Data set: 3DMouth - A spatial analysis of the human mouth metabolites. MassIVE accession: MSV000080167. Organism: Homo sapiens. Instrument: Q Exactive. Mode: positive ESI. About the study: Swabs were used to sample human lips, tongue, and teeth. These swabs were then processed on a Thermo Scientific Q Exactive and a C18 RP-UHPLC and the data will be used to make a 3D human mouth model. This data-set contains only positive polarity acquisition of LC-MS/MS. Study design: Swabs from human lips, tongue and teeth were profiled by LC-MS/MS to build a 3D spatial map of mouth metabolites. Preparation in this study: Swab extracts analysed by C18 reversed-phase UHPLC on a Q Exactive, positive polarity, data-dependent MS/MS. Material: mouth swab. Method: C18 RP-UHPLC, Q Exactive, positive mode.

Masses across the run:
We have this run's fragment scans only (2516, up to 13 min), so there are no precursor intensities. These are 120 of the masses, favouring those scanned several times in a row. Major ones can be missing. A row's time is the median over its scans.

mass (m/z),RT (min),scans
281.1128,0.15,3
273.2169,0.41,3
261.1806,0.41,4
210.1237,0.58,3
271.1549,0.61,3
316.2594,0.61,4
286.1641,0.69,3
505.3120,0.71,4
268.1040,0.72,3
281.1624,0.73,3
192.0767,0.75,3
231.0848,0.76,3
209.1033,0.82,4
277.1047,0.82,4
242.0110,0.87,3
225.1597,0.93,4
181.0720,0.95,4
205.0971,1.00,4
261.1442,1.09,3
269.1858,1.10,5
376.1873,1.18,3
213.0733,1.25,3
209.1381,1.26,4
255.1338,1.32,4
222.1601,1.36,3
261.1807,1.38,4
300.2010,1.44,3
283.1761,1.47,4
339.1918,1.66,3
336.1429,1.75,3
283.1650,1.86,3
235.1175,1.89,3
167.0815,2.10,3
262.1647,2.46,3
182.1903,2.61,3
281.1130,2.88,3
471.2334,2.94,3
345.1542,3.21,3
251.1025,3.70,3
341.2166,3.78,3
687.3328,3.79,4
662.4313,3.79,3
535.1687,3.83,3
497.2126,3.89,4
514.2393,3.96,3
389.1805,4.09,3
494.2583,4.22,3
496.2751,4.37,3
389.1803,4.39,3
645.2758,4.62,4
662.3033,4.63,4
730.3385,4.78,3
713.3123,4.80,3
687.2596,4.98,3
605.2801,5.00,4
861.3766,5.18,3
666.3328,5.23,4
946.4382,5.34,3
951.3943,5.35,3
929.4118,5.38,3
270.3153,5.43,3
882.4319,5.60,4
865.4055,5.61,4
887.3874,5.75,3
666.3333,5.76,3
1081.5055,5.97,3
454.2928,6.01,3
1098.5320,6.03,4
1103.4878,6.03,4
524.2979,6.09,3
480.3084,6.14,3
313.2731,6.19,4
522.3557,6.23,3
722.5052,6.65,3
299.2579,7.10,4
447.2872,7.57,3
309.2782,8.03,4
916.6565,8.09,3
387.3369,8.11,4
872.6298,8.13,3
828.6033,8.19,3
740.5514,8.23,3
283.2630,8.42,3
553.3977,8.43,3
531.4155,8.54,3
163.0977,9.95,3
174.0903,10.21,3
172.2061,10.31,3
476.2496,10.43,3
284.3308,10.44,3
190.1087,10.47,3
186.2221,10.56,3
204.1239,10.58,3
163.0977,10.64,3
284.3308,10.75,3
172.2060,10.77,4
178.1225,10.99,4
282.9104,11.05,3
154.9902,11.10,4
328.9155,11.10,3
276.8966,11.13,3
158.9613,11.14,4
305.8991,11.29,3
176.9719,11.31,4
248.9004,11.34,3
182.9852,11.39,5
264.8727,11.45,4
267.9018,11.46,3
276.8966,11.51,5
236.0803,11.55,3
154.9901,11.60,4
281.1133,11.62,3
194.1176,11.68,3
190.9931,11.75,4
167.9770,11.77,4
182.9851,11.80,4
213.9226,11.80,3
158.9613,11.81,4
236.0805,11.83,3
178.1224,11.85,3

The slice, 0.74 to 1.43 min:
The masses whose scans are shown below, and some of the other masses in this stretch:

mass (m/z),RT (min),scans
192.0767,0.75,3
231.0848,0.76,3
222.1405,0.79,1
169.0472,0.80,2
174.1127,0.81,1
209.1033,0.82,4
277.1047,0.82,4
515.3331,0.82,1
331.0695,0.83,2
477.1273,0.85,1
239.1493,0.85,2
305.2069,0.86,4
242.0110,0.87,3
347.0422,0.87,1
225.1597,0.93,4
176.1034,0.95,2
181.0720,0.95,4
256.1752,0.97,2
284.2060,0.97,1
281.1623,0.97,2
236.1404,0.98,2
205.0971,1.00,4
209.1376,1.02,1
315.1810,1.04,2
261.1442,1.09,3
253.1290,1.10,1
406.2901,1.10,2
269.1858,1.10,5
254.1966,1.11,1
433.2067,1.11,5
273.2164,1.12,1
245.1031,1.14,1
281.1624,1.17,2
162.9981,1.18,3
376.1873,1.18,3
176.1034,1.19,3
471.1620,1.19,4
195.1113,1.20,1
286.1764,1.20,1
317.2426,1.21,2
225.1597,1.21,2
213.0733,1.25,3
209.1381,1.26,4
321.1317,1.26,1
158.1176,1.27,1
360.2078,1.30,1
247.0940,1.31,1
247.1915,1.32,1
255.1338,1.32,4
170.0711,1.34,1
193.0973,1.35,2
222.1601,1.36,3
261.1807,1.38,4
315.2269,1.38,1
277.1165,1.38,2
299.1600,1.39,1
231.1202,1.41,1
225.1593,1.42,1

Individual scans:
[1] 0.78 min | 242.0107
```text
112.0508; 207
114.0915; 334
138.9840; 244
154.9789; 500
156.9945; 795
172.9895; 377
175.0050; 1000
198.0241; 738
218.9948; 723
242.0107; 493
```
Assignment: Probably not a sample metabolite as such: iron adduct ion, FeC8H12NO4+.

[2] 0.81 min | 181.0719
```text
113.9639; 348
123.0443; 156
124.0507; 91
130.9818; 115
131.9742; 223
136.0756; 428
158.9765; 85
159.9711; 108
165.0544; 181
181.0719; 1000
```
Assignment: Likely formula C7H8N4O2 ([M+H]+, ion C7H9N4O2+).

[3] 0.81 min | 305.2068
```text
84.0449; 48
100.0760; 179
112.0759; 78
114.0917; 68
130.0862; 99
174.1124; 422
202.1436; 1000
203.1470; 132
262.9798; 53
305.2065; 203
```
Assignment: Formula candidates: C14H29N2O5+, score 0.52. The first would be C14H28N2O5 as [M+H]+. Assuming C14H29N2O5+: fragment formulas: 202.1436 C10H20NO3+, 174.1124 C8H16NO3+, 130.0862 C6H12NO2+, 114.0917 C6H12NO+, 112.0759 C6H10NO+, 100.0760 C5H10NO+, 84.0449 C4H6NO+. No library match.

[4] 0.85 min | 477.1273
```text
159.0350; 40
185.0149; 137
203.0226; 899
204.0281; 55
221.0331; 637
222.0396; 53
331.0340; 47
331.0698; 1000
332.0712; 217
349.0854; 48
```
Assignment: Reads as metal adduct ion.

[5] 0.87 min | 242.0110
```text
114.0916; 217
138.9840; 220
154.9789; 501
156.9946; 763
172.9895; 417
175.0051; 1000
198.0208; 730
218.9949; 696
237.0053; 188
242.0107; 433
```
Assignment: Probably not a sample metabolite as such: iron adduct ion, FeC8H12NO4+.

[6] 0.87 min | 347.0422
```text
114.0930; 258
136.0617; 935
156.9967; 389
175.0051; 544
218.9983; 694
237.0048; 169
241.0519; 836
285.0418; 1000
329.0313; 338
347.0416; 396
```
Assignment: Reads as metal adduct ion.

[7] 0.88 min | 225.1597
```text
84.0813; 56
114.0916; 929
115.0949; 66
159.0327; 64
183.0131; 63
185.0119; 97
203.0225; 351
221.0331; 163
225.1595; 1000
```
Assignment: Likely formula C12H20N2O2 ([M+H]+, ion C12H21N2O2+). A better scan would help confirm this.
Peak formulas, by exact mass:
225.1595 precursor
114.0916 C6H12NO+
84.0813 C5H10N+

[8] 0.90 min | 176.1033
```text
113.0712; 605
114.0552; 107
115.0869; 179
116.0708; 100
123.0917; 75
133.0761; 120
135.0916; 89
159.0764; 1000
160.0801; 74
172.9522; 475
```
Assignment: Tentatively Citrulline, NC(=O)NCCCC(N)C(=O)O (C6H13N3O3, [M+H]+). Likely class: Carboxylic acids and derivatives.
Possible structures for C6H13N3O3 [M+H]+ (probability):
Citrulline, NC(=O)NCCCC(N)C(=O)O 0.64
not listed 0.36
Peak formulas, by exact mass:
159.0764 C6H11N2O3+ loss of NH3
116.0708 C5H10NO2+ loss of CH4N2O
115.0869 C5H11N2O+ loss of CH3NO2
114.0552 C5H8NO2+ loss of CH6N2O
113.0712 C5H9N2O+ loss of CH5NO2

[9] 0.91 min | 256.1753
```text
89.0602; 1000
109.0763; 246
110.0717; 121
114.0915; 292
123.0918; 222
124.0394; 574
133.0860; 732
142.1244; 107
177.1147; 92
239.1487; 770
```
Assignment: Ion formula probably C10H26NO6+.
Peak formulas, by exact mass:
239.1487 C10H23O6+ loss of NH3
133.0860 C6H13O3+
89.0602 C4H9O2+

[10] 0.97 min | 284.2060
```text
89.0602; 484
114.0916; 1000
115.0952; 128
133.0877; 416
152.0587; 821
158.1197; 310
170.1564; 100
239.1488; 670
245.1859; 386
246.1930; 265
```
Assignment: Ion formula probably C12H30NO6+. A better scan would help confirm this.

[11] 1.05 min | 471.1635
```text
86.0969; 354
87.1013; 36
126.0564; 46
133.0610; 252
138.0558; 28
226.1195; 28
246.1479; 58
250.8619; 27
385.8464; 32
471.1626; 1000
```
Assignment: By mass alone: 138.0558 C7H8NO2+, 86.0969 C5H12N+. Possible markers: 86.0969 (leucine or isoleucine immonium). No confident formula. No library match.

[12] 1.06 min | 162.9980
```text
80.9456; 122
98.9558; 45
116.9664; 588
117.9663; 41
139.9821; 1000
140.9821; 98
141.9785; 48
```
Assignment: Reads as inorganic or metal-containing ion.

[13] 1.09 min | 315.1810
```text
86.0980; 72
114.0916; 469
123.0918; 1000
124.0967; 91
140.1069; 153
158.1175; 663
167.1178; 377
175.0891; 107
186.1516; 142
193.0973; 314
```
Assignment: By mass alone: 123.0918 C7H11N2+, 114.0916 C6H12NO+. Formula candidates: C17H23N4O2+, score 0.46. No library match.

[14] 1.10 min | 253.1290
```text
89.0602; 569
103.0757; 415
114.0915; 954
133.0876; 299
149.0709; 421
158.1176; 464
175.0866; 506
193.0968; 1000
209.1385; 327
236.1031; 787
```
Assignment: Losses from the precursor: NH3 to 236.1031. By mass alone: 158.1176 C8H16NO2+, 114.0915 C6H12NO+, 103.0757 C5H11O2+, 89.0602 C4H9O2+. Possible markers: 89.0602 (polyethylene glycol unit). No confident formula. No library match.

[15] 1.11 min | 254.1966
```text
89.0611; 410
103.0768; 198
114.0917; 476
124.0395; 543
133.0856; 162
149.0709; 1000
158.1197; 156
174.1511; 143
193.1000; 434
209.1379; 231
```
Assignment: Ion formula probably C11H28NO5+. A better scan would help confirm this.

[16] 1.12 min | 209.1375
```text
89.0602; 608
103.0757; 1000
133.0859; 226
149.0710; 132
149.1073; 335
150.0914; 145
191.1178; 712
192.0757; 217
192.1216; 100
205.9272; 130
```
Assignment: Likely COCCOCCOCCOCCO (C9H20O5, [M+H]+). Likely class: Organooxygen compounds.
Possible structures for C9H20O5 [M+H]+ (probability):
COCCOCCOCCOCCO 0.73
not listed 0.27
Peak formulas, by exact mass:
133.0859 C6H13O3+ loss of C3H8O2
103.0757 C5H11O2+
89.0602 C4H9O2+

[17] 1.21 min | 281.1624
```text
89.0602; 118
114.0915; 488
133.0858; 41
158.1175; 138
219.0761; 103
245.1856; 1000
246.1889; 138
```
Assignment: Losses from the precursor: HCl to 245.1856. By mass alone: 114.0915 C6H12NO+, 89.0602 C4H9O2+. No confident formula. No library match.

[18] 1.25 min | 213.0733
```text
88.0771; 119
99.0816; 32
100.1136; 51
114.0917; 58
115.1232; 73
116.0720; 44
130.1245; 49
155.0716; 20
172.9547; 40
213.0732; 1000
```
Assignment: No confident formula. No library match.

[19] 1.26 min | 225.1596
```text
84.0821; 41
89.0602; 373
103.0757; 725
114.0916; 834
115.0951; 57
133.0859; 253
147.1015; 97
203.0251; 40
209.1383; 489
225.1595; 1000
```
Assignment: Ion formula probably C12H21N2O2+.
Peak formulas, by exact mass:
225.1595 precursor
114.0916 C6H12NO+
103.0757 C5H11O2+

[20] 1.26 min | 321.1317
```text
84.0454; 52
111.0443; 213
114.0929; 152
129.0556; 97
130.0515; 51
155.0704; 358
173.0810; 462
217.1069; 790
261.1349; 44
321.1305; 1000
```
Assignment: By mass alone: 111.0443 C6H7O2+. No confident formula. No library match.

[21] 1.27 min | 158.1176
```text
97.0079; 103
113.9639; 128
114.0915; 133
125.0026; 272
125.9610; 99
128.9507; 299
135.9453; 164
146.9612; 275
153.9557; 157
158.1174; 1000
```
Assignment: Ion formula probably C8H16NO2+. The call may need more than this one scan. Some main peaks are unassigned, so the spectrum may be mixed.

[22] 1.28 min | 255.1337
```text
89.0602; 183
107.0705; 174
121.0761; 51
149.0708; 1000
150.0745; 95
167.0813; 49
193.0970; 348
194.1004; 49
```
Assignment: Tentatively Cc1ccc(NC(=O)OCCOCCO)cc1N or a related isomer (C12H18N2O4, [M+H]+). Likely class: Benzene and substituted derivatives.
Possible structures for C12H18N2O4 [M+H]+ (probability):
Cc1ccc(NC(=O)OCCOCCO)cc1N 0.39
Cc1ccc(N)cc1NC(=O)OCCOCCO 0.21
Cc1c(N)cccc1NC(=O)OCCOCCO 0.15
not listed 0.25
Peak formulas, by exact mass:
193.0970 C10H13N2O2+ loss of C2H6O2
167.0813 C8H11N2O2+ loss of C4H8O2
149.0708 C8H9N2O+
121.0761 C7H9N2+
107.0705 C4H11O3+
89.0602 C4H9O2+

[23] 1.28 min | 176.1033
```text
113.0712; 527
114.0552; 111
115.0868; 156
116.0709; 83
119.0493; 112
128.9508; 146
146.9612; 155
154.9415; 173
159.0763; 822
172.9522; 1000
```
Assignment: The ion is C6H14N3O3+. Likely class: Carboxylic acids and derivatives.
Peak formulas, by exact mass:
159.0763 C6H11N2O3+ loss of NH3
116.0709 C5H10NO2+ loss of CH4N2O
115.0868 C5H11N2O+ loss of CH3NO2
114.0552 C5H8NO2+ loss of CH6N2O
113.0712 C5H9N2O+ loss of CH5NO2

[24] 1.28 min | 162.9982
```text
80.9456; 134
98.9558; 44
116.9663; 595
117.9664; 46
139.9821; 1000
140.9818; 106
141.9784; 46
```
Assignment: Reads as inorganic or metal-containing ion.

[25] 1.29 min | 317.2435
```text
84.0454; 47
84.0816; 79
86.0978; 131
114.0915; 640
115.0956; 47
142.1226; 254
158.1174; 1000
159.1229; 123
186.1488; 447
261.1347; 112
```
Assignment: Formula candidates: C16H33N2O4+, score 0.54. The first would be C16H32N2O4 as [M+H]+. Assuming C16H33N2O4+: fragments: 186.1488 C10H20NO2+, 158.1174 C8H16NO2+, 142.1226 C8H16NO+, 114.0915 C6H12NO+, 84.0816 C5H10N+, 84.0454 C4H6NO+. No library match.

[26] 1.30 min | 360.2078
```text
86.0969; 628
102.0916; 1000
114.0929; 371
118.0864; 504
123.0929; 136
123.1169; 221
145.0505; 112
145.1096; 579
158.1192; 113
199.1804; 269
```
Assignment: By mass alone: 123.1169 C9H15+, 118.0864 C5H12NO2+, 102.0916 C5H12NO+, 86.0969 C5H12N+. Possible markers: 86.0969 (leucine or isoleucine immonium). No confident formula. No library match.

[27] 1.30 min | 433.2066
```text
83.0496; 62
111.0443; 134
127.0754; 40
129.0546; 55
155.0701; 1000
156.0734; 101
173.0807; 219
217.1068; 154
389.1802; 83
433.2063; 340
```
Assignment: Tentatively 1,4,7,14,17,20-hexaoxacyclohexacosane-8,13,21,26-tetrone, O=C1CCCCC(=O)OCCOCCOC(=O)CCCCC(=O)OCCOCCO1 (C20H32O10, [M+H]+). Likely class: Carboxylic acids and derivatives.
Possible structures for C20H32O10 [M+H]+ (probability):
1,4,7,14,17,20-hexaoxacyclohexacosane-8,13,21,26-tetrone, O=C1CCCCC(=O)OCCOCCOC(=O)CCCCC(=O)OCCOCCO1 0.67
not listed 0.33
Peak formulas, by exact mass:
433.2063 precursor
389.1802 C18H29O9+ loss of C2H4O
217.1068 C10H17O5+
173.0807 C8H13O4+
129.0546 C6H9O3+
127.0754 C7H11O2+
111.0443 C6H7O2+
83.0496 C5H7O+

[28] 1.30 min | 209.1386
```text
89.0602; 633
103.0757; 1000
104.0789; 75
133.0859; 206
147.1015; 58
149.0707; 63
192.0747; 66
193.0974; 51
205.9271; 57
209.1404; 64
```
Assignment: Tentatively COCCOCCOCCOCCO or a related isomer (C9H20O5, [M+H]+). Likely class: Organooxygen compounds.
Possible structures for C9H20O5 [M+H]+ (probability):
COCCOCCOCCOCCO 0.48
not listed 0.52
Peak formulas, by exact mass:
209.1404 precursor
147.1015 C7H15O3+ loss of C2H6O2
133.0859 C6H13O3+ loss of C3H8O2
103.0757 C5H11O2+
89.0602 C4H9O2+

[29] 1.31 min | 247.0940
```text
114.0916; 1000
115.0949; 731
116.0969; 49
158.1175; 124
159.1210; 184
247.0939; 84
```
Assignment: Appears at about the same time as scan 16, and together they fit one molecule, C9H20O5, as [M+H]+ there and [M+K]+ here. So this ion is probably C9H20KO5+.

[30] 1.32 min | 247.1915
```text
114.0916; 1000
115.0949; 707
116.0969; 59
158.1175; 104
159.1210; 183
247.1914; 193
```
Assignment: No confident formula. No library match.

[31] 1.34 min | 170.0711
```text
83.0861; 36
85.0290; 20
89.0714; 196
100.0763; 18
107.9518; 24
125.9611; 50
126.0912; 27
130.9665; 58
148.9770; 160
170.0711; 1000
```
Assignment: By mass alone: 100.0763 C5H10NO+, 89.0714 C3H9N2O+. No confident formula. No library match.

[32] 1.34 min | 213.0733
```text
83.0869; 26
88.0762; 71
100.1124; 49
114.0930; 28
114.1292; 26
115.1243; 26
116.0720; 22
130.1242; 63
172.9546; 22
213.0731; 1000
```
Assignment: No confident formula. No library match.

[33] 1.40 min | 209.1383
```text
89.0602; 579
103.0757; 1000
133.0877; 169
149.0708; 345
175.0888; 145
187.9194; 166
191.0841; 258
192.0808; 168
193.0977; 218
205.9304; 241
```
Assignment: Tentatively COCCOCCOCCOCCO or a related isomer (C9H20O5, [M+H]+). Some main peaks are unassigned, so the spectrum may be mixed.

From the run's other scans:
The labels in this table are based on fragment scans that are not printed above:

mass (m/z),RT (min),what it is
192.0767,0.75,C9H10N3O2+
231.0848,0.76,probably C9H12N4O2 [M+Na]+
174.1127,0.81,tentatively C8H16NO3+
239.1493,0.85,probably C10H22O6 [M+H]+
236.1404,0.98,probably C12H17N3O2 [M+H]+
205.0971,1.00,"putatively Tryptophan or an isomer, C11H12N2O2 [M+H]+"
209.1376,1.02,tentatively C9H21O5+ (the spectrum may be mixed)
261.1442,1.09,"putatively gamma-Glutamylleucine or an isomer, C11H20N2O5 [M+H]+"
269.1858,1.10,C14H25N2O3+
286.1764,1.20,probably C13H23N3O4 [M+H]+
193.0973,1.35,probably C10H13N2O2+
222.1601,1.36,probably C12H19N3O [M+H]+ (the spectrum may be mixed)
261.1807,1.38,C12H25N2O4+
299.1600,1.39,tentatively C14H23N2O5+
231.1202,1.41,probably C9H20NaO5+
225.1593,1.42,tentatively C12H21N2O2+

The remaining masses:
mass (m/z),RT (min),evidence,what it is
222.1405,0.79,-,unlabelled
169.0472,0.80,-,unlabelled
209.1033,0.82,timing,probably [M+H]+ of the molecule that gives 231.0848 (C9H12N4O2)
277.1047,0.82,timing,probably [M+K]+ of the molecule that gives 239.1493 (C10H22O6)
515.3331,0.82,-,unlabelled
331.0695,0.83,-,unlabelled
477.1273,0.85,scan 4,probably a metal adduct ion
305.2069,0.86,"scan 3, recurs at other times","unlabelled (perhaps background, or a peak's tail)"
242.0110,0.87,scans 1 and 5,probably an iron adduct ion
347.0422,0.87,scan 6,probably a metal adduct ion
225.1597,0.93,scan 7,probably C12H20N2O2 [M+H]+
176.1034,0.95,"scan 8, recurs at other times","tentatively Citrulline, C6H13N3O3 [M+H]+ (perhaps background, or a peak's tail)"
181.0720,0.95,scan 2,probably C7H8N4O2 [M+H]+
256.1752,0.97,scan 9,tentatively C10H26NO6+
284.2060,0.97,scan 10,tentatively C12H30NO6+
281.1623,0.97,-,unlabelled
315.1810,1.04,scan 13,unlabelled
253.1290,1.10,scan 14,unlabelled
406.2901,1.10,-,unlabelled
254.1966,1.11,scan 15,tentatively C11H28NO5+
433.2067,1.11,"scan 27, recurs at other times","tentatively 1,4,7,14,17,20-hexaoxacyclohexacosane-8,13,21,26-tetrone, C20H32O10 [M+H]+, usually a lab contaminant (perhaps background, or a peak's tail)"
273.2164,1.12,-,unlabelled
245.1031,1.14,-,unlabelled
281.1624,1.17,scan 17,unlabelled
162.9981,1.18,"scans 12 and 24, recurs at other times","probably an inorganic or metal-containing ion (perhaps background, or a peak's tail)"
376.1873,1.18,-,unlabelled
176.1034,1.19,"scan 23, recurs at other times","C6H14N3O3+ (perhaps background, or a peak's tail)"
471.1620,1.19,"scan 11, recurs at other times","unlabelled (perhaps background, or a peak's tail)"
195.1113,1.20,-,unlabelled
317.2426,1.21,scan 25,unlabelled
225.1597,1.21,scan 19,tentatively C12H21N2O2+
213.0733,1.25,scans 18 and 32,unlabelled
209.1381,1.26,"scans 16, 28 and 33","likely COCCOCCOCCOCCO, C9H20O5 [M+H]+, usually a lab contaminant"
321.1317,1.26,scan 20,unlabelled
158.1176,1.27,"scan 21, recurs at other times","tentatively C8H16NO2+ (the spectrum may be mixed) (perhaps background, or a peak's tail)"
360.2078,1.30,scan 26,unlabelled
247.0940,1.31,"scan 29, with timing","probably [M+K]+ of the molecule that gives 209.1381 (likely COCCOCCOCCOCCO), usually a lab contaminant"
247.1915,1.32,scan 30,unlabelled
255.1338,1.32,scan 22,"tentatively Cc1ccc(NC(=O)OCCOCCO)cc1N or an isomer, C12H18N2O4 [M+H]+"
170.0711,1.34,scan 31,unlabelled
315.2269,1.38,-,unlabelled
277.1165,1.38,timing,probably [M+Na]+ of the molecule that gives 255.1338 (tentatively Cc1ccc(NC(=O)OCCOCCO)cc1N or an isomer)

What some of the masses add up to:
- At 0.76 min, 2 masses probably come from one molecule, C9H12N4O2: 231.0848 [M+Na]+ and 209.1033 [M+H]+.
- At 0.85 min, 2 masses probably come from one molecule, C10H22O6: 239.1493 [M+H]+ and 277.1047 [M+K]+.
- At 1.26 min, 2 masses probably come from one molecule, likely COCCOCCOCCOCCO (C9H20O5), usually a lab contaminant: 209.1381 [M+H]+ and 247.0940 [M+K]+.
- At 1.32 min, 2 masses probably come from one molecule, tentatively Cc1ccc(NC(=O)OCCOCCO)cc1N or an isomer (C12H18N2O4): 255.1338 [M+H]+ and 277.1165 [M+Na]+.